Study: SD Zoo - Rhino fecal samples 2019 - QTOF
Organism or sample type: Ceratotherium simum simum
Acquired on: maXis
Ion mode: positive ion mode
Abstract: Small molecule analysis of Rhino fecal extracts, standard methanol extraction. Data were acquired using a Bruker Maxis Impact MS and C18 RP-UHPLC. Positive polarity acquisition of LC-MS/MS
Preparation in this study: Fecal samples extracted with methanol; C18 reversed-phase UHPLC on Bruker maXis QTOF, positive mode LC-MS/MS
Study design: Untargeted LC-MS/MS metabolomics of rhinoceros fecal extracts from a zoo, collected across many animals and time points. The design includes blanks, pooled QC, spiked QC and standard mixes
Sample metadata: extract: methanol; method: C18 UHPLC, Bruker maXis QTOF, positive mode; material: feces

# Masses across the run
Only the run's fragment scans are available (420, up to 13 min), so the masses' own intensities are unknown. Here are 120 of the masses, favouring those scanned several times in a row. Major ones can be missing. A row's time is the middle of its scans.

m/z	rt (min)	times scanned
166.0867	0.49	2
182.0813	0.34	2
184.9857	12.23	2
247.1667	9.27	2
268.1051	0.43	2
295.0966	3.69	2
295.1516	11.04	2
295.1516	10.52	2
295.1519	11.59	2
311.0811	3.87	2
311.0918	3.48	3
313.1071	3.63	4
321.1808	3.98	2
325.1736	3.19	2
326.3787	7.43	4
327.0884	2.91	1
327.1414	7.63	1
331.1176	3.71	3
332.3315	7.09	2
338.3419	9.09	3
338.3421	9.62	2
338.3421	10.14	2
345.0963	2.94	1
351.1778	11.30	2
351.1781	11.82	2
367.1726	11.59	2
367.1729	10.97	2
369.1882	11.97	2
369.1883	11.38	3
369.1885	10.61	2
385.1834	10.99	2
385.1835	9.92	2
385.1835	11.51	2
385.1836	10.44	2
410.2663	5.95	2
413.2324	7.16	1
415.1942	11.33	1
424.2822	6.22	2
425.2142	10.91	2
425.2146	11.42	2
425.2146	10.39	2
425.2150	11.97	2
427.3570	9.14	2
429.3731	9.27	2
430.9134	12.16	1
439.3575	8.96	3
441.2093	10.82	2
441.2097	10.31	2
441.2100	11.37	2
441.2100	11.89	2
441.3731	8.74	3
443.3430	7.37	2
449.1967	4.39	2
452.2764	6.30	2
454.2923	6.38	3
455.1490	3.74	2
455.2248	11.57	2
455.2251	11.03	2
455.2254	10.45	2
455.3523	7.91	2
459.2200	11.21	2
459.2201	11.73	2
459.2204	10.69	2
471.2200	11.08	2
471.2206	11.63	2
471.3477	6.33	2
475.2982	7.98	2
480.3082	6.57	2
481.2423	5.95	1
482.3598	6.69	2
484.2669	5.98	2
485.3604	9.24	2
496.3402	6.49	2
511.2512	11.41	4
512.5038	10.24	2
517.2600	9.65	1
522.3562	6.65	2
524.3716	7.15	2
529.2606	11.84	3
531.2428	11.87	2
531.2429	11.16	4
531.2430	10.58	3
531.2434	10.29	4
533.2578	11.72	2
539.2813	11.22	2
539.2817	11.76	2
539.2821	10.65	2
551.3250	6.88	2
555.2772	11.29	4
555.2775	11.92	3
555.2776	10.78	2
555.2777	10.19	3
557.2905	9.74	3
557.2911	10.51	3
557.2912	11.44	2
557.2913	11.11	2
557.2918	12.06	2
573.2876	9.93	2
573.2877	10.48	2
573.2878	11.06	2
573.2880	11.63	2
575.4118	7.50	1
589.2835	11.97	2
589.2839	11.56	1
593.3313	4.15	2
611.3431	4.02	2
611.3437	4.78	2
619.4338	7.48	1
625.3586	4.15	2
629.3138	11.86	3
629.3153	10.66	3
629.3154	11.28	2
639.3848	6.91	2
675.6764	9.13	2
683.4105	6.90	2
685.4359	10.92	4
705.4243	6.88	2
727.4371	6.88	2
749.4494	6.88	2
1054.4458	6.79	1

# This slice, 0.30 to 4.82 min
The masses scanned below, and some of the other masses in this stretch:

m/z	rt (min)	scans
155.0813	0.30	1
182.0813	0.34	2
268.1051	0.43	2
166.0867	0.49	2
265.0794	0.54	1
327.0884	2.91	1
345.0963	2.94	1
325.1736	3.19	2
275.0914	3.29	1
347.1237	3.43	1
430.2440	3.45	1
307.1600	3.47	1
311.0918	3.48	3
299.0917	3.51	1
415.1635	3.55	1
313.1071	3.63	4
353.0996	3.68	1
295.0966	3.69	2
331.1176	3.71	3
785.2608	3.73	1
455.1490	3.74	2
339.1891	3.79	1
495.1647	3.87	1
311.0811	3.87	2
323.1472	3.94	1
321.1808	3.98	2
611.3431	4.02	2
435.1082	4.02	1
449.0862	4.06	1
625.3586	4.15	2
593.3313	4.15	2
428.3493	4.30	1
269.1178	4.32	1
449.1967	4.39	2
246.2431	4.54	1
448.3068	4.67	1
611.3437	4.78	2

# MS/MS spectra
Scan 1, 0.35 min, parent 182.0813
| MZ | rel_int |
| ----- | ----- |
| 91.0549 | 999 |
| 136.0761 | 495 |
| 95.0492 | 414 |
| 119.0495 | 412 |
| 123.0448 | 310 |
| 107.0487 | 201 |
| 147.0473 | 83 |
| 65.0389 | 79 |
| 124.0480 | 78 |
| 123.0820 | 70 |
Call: C9H11NO3, seen as [M+H]+. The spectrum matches Tyrosine, NC(Cc1ccc(O)cc1)C(=O)O (MSI level 2). Alternative with the same formula: 3-Hydroxyphenylalanine (NC(Cc1cccc(O)c1)C(=O)O). Compound class: Carboxylic acids and derivatives.
Annotated peaks: m/z 65.0389 C5H5+; m/z 91.0549 C7H7+ loss of C2H5NO3; m/z 95.0492 C6H7O+ loss of C3H5NO2; m/z 107.0487 C7H7O+ loss of C2H5NO2; m/z 119.0495 C8H7O+ loss of CH5NO2; m/z 136.0761 C8H10NO+ loss of CH2O2

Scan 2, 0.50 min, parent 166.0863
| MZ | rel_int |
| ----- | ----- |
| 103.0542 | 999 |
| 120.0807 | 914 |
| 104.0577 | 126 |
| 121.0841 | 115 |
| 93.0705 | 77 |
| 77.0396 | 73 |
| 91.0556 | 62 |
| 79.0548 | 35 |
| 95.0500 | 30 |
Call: Level 2: Phenylalanine | C9H11NO2 | [M+H]+ | NC(Cc1ccccc1)C(=O)O. Class: Organic acids and derivatives > Carboxylic acids and derivatives.
Annotated peaks: m/z 79.0548 C6H7+ from *c1ccccc1; m/z 93.0705 C7H9+ from *Cc1ccccc1; m/z 103.0542 C8H7+ loss of CH5NO2; m/z 120.0807 C8H10N+ phenylalanine immonium

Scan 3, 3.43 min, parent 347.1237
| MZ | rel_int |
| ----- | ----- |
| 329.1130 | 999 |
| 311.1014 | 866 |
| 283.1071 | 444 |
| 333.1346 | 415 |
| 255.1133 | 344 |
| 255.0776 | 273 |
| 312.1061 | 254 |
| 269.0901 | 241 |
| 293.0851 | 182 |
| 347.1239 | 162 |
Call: The ion is C17H19N2O6+. A better scan would help confirm this.

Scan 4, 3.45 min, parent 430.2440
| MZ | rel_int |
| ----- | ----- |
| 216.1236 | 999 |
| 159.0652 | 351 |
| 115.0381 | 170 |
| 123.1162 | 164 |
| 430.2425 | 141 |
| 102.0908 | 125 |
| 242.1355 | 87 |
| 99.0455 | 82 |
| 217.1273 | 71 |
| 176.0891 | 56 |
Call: Best ion formula, uncertain: C21H36NO8+. A better scan would help confirm this.
Annotated peaks: m/z 102.0908 C5H12NO+; m/z 123.1162 C9H15+; m/z 159.0652 C7H11O4+; m/z 216.1236 C10H18NO4+; m/z 430.2425 C21H36NO8+ precursor

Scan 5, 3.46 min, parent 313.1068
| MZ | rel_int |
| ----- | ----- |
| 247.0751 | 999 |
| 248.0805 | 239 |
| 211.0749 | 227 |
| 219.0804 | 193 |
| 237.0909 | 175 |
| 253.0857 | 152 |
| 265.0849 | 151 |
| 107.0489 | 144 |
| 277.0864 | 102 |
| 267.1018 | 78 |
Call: C18H17O5+; most likely C18H16O5 as [M+H]+. No structure assigned.
Annotated peaks: m/z 107.0489 C7H7O+; m/z 219.0804 C16H11O+ loss of C2H6O4; m/z 237.0909 C16H13O2+ loss of C2H4O3; m/z 247.0751 C17H11O2+; m/z 253.0857 C16H13O3+ loss of C2H4O2; m/z 267.1018 C17H15O3+ loss of CH2O2; m/z 277.0864 C18H13O3+ loss of 2 H2O

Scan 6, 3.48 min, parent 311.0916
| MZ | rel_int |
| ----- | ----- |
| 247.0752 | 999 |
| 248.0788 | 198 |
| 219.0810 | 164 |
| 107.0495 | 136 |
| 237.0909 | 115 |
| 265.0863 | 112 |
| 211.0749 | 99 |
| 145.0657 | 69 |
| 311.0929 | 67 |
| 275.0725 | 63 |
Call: C18H15O5+; most likely C18H14O5 as [M+H]+. No structure assigned.
Annotated peaks: m/z 107.0495 C7H7O+; m/z 145.0657 C10H9O+; m/z 219.0810 C16H11O+ loss of C2H4O4; m/z 237.0909 C16H13O2+ loss of C2H2O3; m/z 247.0752 C17H11O2+ loss of CH2O2 + H2O; m/z 265.0863 C17H13O3+ loss of CH2O2; m/z 311.0929 C18H15O5+ precursor

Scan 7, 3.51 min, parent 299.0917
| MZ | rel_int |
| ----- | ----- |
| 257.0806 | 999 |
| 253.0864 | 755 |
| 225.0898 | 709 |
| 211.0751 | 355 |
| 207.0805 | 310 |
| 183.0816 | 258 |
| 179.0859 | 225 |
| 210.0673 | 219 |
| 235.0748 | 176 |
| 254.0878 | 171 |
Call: The ion is C17H15O5+.
Annotated peaks: m/z 179.0859 C14H11+; m/z 183.0816 C13H11O+; m/z 207.0805 C15H11O+ loss of C2H4O4; m/z 210.0673 C14H10O2+•; m/z 211.0751 C14H11O2+ loss of C3H4O3; m/z 253.0864 C16H13O3+ loss of CH2O2; m/z 257.0806 C15H13O4+ loss of C2H2O

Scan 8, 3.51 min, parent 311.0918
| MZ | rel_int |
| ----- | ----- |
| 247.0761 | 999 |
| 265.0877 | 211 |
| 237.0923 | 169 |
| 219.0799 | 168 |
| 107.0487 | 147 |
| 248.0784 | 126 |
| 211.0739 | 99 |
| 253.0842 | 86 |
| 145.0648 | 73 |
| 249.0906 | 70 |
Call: C18H15O5+; most likely C18H14O5 as [M+H]+. No structure assigned.
Annotated peaks: m/z 107.0487 C7H7O+; m/z 145.0648 C10H9O+; m/z 237.0923 C16H13O2+ loss of C2H2O3; m/z 247.0761 C17H11O2+ loss of CH2O2 + H2O

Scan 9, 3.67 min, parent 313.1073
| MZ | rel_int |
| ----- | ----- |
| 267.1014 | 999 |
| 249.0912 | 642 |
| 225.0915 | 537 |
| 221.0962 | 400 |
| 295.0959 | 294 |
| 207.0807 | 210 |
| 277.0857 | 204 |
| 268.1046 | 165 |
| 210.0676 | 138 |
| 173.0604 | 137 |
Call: C18H17O5+; most likely C18H16O5 as [M+H]+. No structure assigned.
Annotated peaks: m/z 173.0604 C11H9O2+; m/z 207.0807 C15H11O+; m/z 210.0676 C14H10O2+•; m/z 221.0962 C16H13O+ loss of C2H4O4; m/z 225.0915 C15H13O2+ loss of C3H4O3; m/z 249.0912 C17H13O2+ loss of CH2O2 + H2O; m/z 267.1014 C17H15O3+ loss of CH2O2; m/z 277.0857 C18H13O3+ loss of 2 H2O

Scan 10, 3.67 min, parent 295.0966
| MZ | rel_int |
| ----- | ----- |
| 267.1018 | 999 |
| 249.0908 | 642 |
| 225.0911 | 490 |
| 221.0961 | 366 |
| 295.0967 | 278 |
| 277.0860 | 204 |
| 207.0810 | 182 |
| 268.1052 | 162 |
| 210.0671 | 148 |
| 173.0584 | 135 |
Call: This mass peaks at the same time as that of scan 5, and together they fit one molecule, C18H16O5, as [M+H]+ there and [M+H-H2O]+ here. That would make the ion C18H15O4+.
Annotated peaks: m/z 207.0810 C15H11O+ loss of C3H4O3; m/z 221.0961 C16H13O+ loss of C2H2O3; m/z 225.0911 C15H13O2+ loss of C3H2O2; m/z 249.0908 C17H13O2+ loss of CH2O2; m/z 267.1018 C17H15O3+ loss of CO; m/z 277.0860 C18H13O3+ loss of H2O; m/z 295.0967 C18H15O4+ precursor

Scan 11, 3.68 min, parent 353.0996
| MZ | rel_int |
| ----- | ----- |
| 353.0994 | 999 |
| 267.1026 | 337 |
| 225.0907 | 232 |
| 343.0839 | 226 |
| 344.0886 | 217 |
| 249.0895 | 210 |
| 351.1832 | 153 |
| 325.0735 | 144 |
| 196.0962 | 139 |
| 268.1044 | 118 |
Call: Best ion formula, uncertain: C18H18NaO6+. A better scan would help confirm this.

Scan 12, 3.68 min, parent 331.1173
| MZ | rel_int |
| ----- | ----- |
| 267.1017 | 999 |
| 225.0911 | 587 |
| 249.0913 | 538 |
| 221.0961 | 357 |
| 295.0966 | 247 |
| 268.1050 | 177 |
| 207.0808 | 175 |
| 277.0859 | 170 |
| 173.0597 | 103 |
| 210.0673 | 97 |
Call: C18H19O6+; most likely C18H18O6 as [M+H]+. No structure assigned.
Annotated peaks: m/z 173.0597 C11H9O2+; m/z 207.0808 C15H11O+; m/z 221.0961 C16H13O+; m/z 225.0911 C15H13O2+; m/z 249.0913 C17H13O2+; m/z 267.1017 C17H15O3+ loss of CH2O2 + H2O; m/z 277.0859 C18H13O3+ loss of 3 H2O; m/z 295.0966 C18H15O4+ loss of 2 H2O

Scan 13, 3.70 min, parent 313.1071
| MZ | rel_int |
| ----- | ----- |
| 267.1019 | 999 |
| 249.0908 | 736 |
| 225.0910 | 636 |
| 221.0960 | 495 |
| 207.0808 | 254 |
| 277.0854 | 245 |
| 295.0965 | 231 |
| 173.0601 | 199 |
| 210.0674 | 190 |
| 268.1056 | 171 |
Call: Comes out with scan 12, and the two masses fit one molecule, C18H18O6, as [M+H]+ there and [M+H-H2O]+ here. The ion is then C18H17O5+.
Annotated peaks: m/z 173.0601 C11H9O2+; m/z 207.0808 C15H11O+; m/z 210.0674 C14H10O2+•; m/z 221.0960 C16H13O+ loss of C2H4O4; m/z 225.0910 C15H13O2+ loss of C3H4O3; m/z 249.0908 C17H13O2+ loss of CH2O2 + H2O; m/z 267.1019 C17H15O3+ loss of CH2O2; m/z 295.0965 C18H15O4+ loss of H2O

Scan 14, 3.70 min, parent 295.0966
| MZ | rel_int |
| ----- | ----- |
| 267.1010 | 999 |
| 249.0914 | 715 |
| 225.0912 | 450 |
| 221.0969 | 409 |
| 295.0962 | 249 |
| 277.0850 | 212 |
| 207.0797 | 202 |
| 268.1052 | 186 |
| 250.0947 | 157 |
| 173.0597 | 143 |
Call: This mass peaks at the same time as that of scan 5, and together they fit one molecule, C18H16O5, as [M+H]+ there and [M+H-H2O]+ here. That would make the ion C18H15O4+.
Annotated peaks: m/z 173.0597 C11H9O2+; m/z 221.0969 C16H13O+ loss of C2H2O3; m/z 225.0912 C15H13O2+ loss of C3H2O2; m/z 249.0914 C17H13O2+ loss of CH2O2; m/z 295.0962 C18H15O4+ precursor

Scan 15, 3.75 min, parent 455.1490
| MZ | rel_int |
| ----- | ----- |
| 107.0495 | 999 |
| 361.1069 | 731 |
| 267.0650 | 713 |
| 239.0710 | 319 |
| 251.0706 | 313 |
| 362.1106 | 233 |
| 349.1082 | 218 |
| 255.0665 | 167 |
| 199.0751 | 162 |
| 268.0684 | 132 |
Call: The ion is C28H23O6+.
Annotated peaks: m/z 107.0495 C7H7O+; m/z 199.0751 C13H11O2+; m/z 239.0710 C15H11O3+; m/z 251.0706 C16H11O3+; m/z 255.0665 C15H11O4+; m/z 267.0650 C16H11O4+; m/z 349.1082 C21H17O5+

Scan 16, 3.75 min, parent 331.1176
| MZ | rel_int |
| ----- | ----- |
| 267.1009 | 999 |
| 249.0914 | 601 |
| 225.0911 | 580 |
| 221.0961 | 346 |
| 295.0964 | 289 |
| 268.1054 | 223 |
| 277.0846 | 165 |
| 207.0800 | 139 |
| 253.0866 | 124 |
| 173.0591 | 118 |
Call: Best ion formula, uncertain: C18H19O6+. This ion alone may not settle the call.
Annotated peaks: m/z 221.0961 C16H13O+; m/z 225.0911 C15H13O2+; m/z 249.0914 C17H13O2+; m/z 253.0866 C16H13O3+ loss of C2H6O3; m/z 295.0964 C18H15O4+ loss of 2 H2O

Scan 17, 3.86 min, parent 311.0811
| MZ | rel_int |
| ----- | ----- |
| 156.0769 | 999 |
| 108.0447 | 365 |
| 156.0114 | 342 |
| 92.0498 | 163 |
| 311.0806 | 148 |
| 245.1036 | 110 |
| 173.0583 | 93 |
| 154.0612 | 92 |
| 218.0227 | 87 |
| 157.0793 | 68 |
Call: [M+H]+ of C12H14N4O4S, probably Sulfadimethoxine, COc1cc(NS(=O)(=O)c2ccc(N)cc2)nc(OC)n1. Class: Benzene and substituted derivatives.
Possible structures for C12H14N4O4S [M+H]+ (probability): Sulfadimethoxine, COc1cc(NS(=O)(=O)c2ccc(N)cc2)nc(OC)n1 (0.79); sulphamoprine, COc1cc(OC)nc(NS(=O)(=O)c2ccc(N)cc2)n1 (0.09); Sulfadoxine, COc1ncnc(NS(=O)(=O)c2ccc(N)cc2)c1OC (0.05); not listed (0.07)
Annotated peaks: m/z 92.0498 C6H6N+ from *c1ccc(N)cc1; m/z 108.0447 C6H6NO+; m/z 154.0612 C6H8N3O2+ from *Nc1cc(OC)nc(OC)n1; m/z 156.0114 C6H6NO2S+ from *S(=O)(=O)c1ccc(N)cc1; m/z 156.0769 C6H10N3O2+ from *Nc1cc(OC)nc(OC)n1; m/z 218.0227 C6H8N3O4S+ from *S(=O)(=O)Nc1cc(OC)nc(OC)n1; m/z 245.1036 C12H13N4O2+ loss of H2O2S; m/z 311.0806 C12H15N4O4S+ precursor

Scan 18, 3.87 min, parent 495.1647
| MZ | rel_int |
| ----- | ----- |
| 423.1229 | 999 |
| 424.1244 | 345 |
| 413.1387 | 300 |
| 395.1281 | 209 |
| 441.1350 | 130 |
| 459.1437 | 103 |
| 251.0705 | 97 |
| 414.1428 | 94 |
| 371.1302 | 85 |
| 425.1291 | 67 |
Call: Best ion formula, uncertain: C27H27O9+.
Annotated peaks: m/z 251.0705 C16H11O3+; m/z 395.1281 C26H19O4+; m/z 413.1387 C26H21O5+; m/z 423.1229 C27H19O5+; m/z 441.1350 C27H21O6+ loss of 3 H2O

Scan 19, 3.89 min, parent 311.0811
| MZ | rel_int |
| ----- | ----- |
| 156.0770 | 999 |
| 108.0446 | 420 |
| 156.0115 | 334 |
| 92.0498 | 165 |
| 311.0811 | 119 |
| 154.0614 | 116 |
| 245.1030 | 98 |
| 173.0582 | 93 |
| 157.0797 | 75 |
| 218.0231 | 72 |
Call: [M+H]+ of C12H14N4O4S, probably Sulfadimethoxine, COc1cc(NS(=O)(=O)c2ccc(N)cc2)nc(OC)n1. Class: Benzene and substituted derivatives.
Possible structures for C12H14N4O4S [M+H]+ (probability): Sulfadimethoxine, COc1cc(NS(=O)(=O)c2ccc(N)cc2)nc(OC)n1 (0.79); sulphamoprine, COc1cc(OC)nc(NS(=O)(=O)c2ccc(N)cc2)n1 (0.09); Sulfadoxine, COc1ncnc(NS(=O)(=O)c2ccc(N)cc2)c1OC (0.05); not listed (0.07)
Annotated peaks: m/z 92.0498 C6H6N+ from *c1ccc(N)cc1; m/z 108.0446 C6H6NO+; m/z 154.0614 C6H8N3O2+ from *Nc1cc(OC)nc(OC)n1; m/z 156.0115 C6H6NO2S+ from *S(=O)(=O)c1ccc(N)cc1; m/z 156.0770 C6H10N3O2+ from *Nc1cc(OC)nc(OC)n1; m/z 218.0231 C6H8N3O4S+ from *S(=O)(=O)Nc1cc(OC)nc(OC)n1; m/z 311.0811 C12H15N4O4S+ precursor

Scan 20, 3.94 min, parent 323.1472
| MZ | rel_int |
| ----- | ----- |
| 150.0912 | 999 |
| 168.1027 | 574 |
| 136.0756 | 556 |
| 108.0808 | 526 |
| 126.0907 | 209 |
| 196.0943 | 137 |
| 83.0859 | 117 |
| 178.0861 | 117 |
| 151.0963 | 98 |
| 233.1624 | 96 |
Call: Low-mass fragments fit 168.1027 C9H14NO2+, 108.0808 C7H10N+, 83.0859 C6H11+. No confident formula. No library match.

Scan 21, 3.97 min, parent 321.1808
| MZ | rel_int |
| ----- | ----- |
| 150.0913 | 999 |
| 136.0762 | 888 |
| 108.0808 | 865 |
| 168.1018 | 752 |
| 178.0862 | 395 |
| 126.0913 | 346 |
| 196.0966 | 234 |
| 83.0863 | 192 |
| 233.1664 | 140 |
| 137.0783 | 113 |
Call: C17H25N2O4+; most likely C17H24N2O4 as [M+H]+. No structure assigned.
Annotated peaks: m/z 83.0863 C6H11+; m/z 108.0808 C7H10N+; m/z 126.0913 C7H12NO+; m/z 136.0762 C8H10NO+; m/z 150.0913 C9H12NO+; m/z 168.1018 C9H14NO2+; m/z 178.0862 C10H12NO2+; m/z 196.0966 C10H14NO3+; m/z 233.1664 C14H21N2O+ loss of C3H4O3

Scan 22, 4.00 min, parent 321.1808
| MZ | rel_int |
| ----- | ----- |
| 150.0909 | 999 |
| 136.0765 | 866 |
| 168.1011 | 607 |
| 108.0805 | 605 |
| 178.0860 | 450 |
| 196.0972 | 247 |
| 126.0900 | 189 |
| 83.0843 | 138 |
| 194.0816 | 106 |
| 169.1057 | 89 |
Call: Best ion formula, uncertain: C17H25N2O4+. This spectrum alone may not be enough to confirm it.
Annotated peaks: m/z 108.0805 C7H10N+; m/z 136.0765 C8H10NO+; m/z 150.0909 C9H12NO+; m/z 178.0860 C10H12NO2+; m/z 194.0816 C10H12NO3+; m/z 196.0972 C10H14NO3+

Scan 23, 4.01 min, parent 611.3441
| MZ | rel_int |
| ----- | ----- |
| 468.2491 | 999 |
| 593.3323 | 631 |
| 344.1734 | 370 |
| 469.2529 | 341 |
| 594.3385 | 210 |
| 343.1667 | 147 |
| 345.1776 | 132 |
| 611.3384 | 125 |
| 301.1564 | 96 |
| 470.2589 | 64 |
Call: C33H47N4O7+; most likely C33H46N4O7 as [M+H]+. No structure assigned.

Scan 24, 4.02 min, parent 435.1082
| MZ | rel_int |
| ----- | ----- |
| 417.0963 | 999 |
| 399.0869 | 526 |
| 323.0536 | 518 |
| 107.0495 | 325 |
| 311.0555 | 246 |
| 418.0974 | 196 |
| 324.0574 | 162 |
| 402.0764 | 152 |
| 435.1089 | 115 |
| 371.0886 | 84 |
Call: C24H19O8+; most likely C24H18O8 as [M+H]+. No structure assigned.

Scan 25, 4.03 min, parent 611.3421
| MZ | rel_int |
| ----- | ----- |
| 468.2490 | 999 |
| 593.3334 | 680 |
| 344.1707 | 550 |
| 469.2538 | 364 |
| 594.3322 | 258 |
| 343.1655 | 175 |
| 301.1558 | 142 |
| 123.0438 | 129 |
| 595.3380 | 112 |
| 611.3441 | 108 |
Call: C33H47N4O7+; most likely C33H46N4O7 as [M+H]+. No structure assigned.

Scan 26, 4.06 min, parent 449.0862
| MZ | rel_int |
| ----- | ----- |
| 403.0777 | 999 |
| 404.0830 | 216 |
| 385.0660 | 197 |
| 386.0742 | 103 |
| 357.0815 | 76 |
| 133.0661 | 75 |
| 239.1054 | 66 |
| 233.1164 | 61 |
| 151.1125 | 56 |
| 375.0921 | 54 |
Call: Best ion formula, uncertain: C24H17O9+. A better scan would help confirm this.

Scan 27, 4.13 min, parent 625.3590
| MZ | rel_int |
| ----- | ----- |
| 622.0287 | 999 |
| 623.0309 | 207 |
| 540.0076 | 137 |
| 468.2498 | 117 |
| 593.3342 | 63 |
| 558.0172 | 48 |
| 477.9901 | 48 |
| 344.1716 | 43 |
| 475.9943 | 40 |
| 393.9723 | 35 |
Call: The ion is C34H49N4O7+. A better scan would help confirm this. Much of the strong signal is not assigned to this ion.

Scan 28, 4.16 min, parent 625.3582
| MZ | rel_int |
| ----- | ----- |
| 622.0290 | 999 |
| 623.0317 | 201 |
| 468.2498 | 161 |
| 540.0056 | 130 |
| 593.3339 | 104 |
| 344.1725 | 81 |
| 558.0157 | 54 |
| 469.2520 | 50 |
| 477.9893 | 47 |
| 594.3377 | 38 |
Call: The ion is C34H49N4O7+. A better scan would help confirm this. Much of the strong signal is not assigned to this ion.

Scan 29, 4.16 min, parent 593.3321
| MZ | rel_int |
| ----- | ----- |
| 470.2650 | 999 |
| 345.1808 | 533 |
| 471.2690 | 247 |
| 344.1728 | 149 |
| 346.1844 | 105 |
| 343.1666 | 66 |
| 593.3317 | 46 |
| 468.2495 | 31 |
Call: C33H45N4O6+; most likely C33H44N4O6 as [M+H]+. No structure assigned.

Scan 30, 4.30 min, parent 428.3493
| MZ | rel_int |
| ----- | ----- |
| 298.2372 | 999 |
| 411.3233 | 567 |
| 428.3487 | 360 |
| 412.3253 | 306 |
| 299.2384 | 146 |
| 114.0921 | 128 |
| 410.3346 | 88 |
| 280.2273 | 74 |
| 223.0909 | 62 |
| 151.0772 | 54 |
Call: C23H46N3O4+; most likely C23H45N3O4 as [M+H]+. No structure assigned.

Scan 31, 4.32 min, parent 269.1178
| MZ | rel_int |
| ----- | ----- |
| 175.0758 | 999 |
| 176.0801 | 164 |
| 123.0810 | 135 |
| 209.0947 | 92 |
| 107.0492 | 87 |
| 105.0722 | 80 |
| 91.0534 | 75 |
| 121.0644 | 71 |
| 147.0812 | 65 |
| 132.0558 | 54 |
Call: C17H17O3+; most likely C17H16O3 as [M+H]+. No structure assigned. A better scan would help confirm this.
Possible structures for C17H18O4 [M+H-H2O]+ (probability): Diphenolic acid, CC(CCC(=O)O)(c1ccc(O)cc1)c1ccc(O)cc1 (0.19); not listed (0.81)
Annotated peaks: m/z 107.0492 C7H7O+; m/z 121.0644 C8H9O+; m/z 123.0810 C8H11O+; m/z 147.0812 C10H11O+; m/z 175.0758 C11H11O2+ loss of C6H6O

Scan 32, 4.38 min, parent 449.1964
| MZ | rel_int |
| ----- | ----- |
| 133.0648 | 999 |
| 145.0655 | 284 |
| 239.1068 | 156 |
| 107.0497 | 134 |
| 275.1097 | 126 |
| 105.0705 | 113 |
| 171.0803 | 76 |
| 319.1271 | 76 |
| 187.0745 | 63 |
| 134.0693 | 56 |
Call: C27H29O6+; most likely C27H28O6 as [M+H]+. No structure assigned.
Annotated peaks: m/z 105.0705 C8H9+; m/z 107.0497 C7H7O+; m/z 133.0648 C9H9O+; m/z 145.0655 C10H9O+; m/z 171.0803 C12H11O+; m/z 239.1068 C16H15O2+

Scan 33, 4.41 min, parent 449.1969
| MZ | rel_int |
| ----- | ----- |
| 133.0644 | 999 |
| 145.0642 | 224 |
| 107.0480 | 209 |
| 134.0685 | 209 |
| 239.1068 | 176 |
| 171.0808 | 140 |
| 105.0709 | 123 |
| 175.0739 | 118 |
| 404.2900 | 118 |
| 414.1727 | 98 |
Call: Best ion formula, uncertain: C27H29O6+. A better scan would help confirm this.
Annotated peaks: m/z 105.0709 C8H9+; m/z 133.0644 C9H9O+; m/z 171.0808 C12H11O+; m/z 239.1068 C16H15O2+

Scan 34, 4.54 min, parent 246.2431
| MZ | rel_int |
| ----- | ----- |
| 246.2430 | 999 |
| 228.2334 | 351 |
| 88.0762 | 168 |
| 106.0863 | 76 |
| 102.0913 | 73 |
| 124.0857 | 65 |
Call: The ion is C14H32NO2+.
Annotated peaks: m/z 88.0762 C4H10NO+; m/z 102.0913 C5H12NO+; m/z 106.0863 C4H12NO2+; m/z 228.2334 C14H30NO+ loss of H2O; m/z 246.2430 C14H32NO2+ precursor

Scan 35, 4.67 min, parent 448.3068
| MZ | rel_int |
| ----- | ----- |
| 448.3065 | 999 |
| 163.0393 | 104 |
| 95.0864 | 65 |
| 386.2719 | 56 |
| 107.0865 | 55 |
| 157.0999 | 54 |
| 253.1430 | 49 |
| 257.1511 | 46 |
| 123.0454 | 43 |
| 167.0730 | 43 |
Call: Best ion formula, uncertain: C26H42NO5+. A better scan would help confirm this.
Annotated peaks: m/z 95.0864 C7H11+; m/z 107.0865 C8H11+; m/z 163.0393 C9H7O3+; m/z 167.0730 C12H9N+•; m/z 448.3065 C26H42NO5+ precursor

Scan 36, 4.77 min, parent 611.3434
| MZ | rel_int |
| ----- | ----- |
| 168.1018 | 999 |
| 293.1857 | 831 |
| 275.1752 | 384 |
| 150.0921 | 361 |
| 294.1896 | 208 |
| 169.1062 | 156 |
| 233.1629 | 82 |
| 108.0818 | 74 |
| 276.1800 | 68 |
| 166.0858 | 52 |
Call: Best ion formula, uncertain: C33H47N4O7+. A better scan would help confirm this.

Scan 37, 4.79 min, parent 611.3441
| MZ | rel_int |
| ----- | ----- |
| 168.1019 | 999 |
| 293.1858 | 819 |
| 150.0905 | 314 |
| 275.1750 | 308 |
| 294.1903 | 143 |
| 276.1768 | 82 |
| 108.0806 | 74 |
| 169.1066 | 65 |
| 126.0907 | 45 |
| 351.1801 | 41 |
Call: C33H47N4O7+; most likely C33H46N4O7 as [M+H]+. No structure assigned. Class: Tetrapyrroles and derivatives. A better scan would help confirm this.
Annotated peaks: m/z 108.0806 C7H10N+; m/z 150.0905 C7H10N4+•; m/z 168.1019 C9H14NO2+

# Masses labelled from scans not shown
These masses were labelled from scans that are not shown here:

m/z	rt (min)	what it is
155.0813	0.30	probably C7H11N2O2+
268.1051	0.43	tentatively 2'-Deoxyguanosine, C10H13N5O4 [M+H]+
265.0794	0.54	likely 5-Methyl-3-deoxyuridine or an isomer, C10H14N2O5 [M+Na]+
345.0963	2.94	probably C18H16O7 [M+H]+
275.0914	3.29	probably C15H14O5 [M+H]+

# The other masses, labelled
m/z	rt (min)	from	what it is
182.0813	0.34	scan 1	putatively Tyrosine or an isomer, C9H11NO3 [M+H]+
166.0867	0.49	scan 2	putatively Phenylalanine, C9H11NO2 [M+H]+
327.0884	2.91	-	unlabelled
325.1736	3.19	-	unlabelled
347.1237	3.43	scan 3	probably C17H19N2O6+
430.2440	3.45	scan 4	tentatively C21H36NO8+
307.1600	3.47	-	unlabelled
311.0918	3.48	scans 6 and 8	probably C18H14O5 [M+H]+
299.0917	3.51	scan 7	C17H15O5+
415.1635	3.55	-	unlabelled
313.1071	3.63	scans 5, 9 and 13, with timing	probably [M+H-H2O]+ of the molecule that gives 331.1176 (C18H18O6)
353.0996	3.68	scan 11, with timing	probably [M+Na]+ of the molecule that gives 331.1176 (C18H18O6)
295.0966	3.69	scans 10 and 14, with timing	probably [M+H-2H2O]+ of the molecule that gives 331.1176 (C18H18O6)
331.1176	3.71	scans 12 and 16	probably C18H18O6 [M+H]+
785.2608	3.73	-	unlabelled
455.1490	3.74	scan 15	C28H23O6+
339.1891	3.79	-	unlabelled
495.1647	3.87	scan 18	tentatively C27H27O9+
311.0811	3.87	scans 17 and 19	likely Sulfadimethoxine, C12H14N4O4S [M+H]+, often an added standard
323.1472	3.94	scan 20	unlabelled
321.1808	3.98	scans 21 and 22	probably C17H24N2O4 [M+H]+
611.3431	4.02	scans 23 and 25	probably C33H46N4O7 [M+H]+
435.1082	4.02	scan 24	probably C24H18O8 [M+H]+
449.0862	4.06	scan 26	tentatively C24H17O9+
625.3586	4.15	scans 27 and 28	probably C34H49N4O7+ (the spectrum may be mixed)
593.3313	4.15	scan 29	probably C33H44N4O6 [M+H]+
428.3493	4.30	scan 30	probably C23H45N3O4 [M+H]+
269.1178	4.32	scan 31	probably C17H16O3 [M+H]+
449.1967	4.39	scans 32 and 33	probably C27H28O6 [M+H]+
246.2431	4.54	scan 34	C14H32NO2+
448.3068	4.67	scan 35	tentatively C26H42NO5+
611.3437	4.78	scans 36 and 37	probably C33H46N4O7 [M+H]+

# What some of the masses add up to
- At 3.71 min, 4 masses probably come from one molecule, C18H18O6: 331.1176 [M+H]+, 353.0996 [M+Na]+, 313.1071 [M+H-H2O]+ and 295.0966 [M+H-2H2O]+.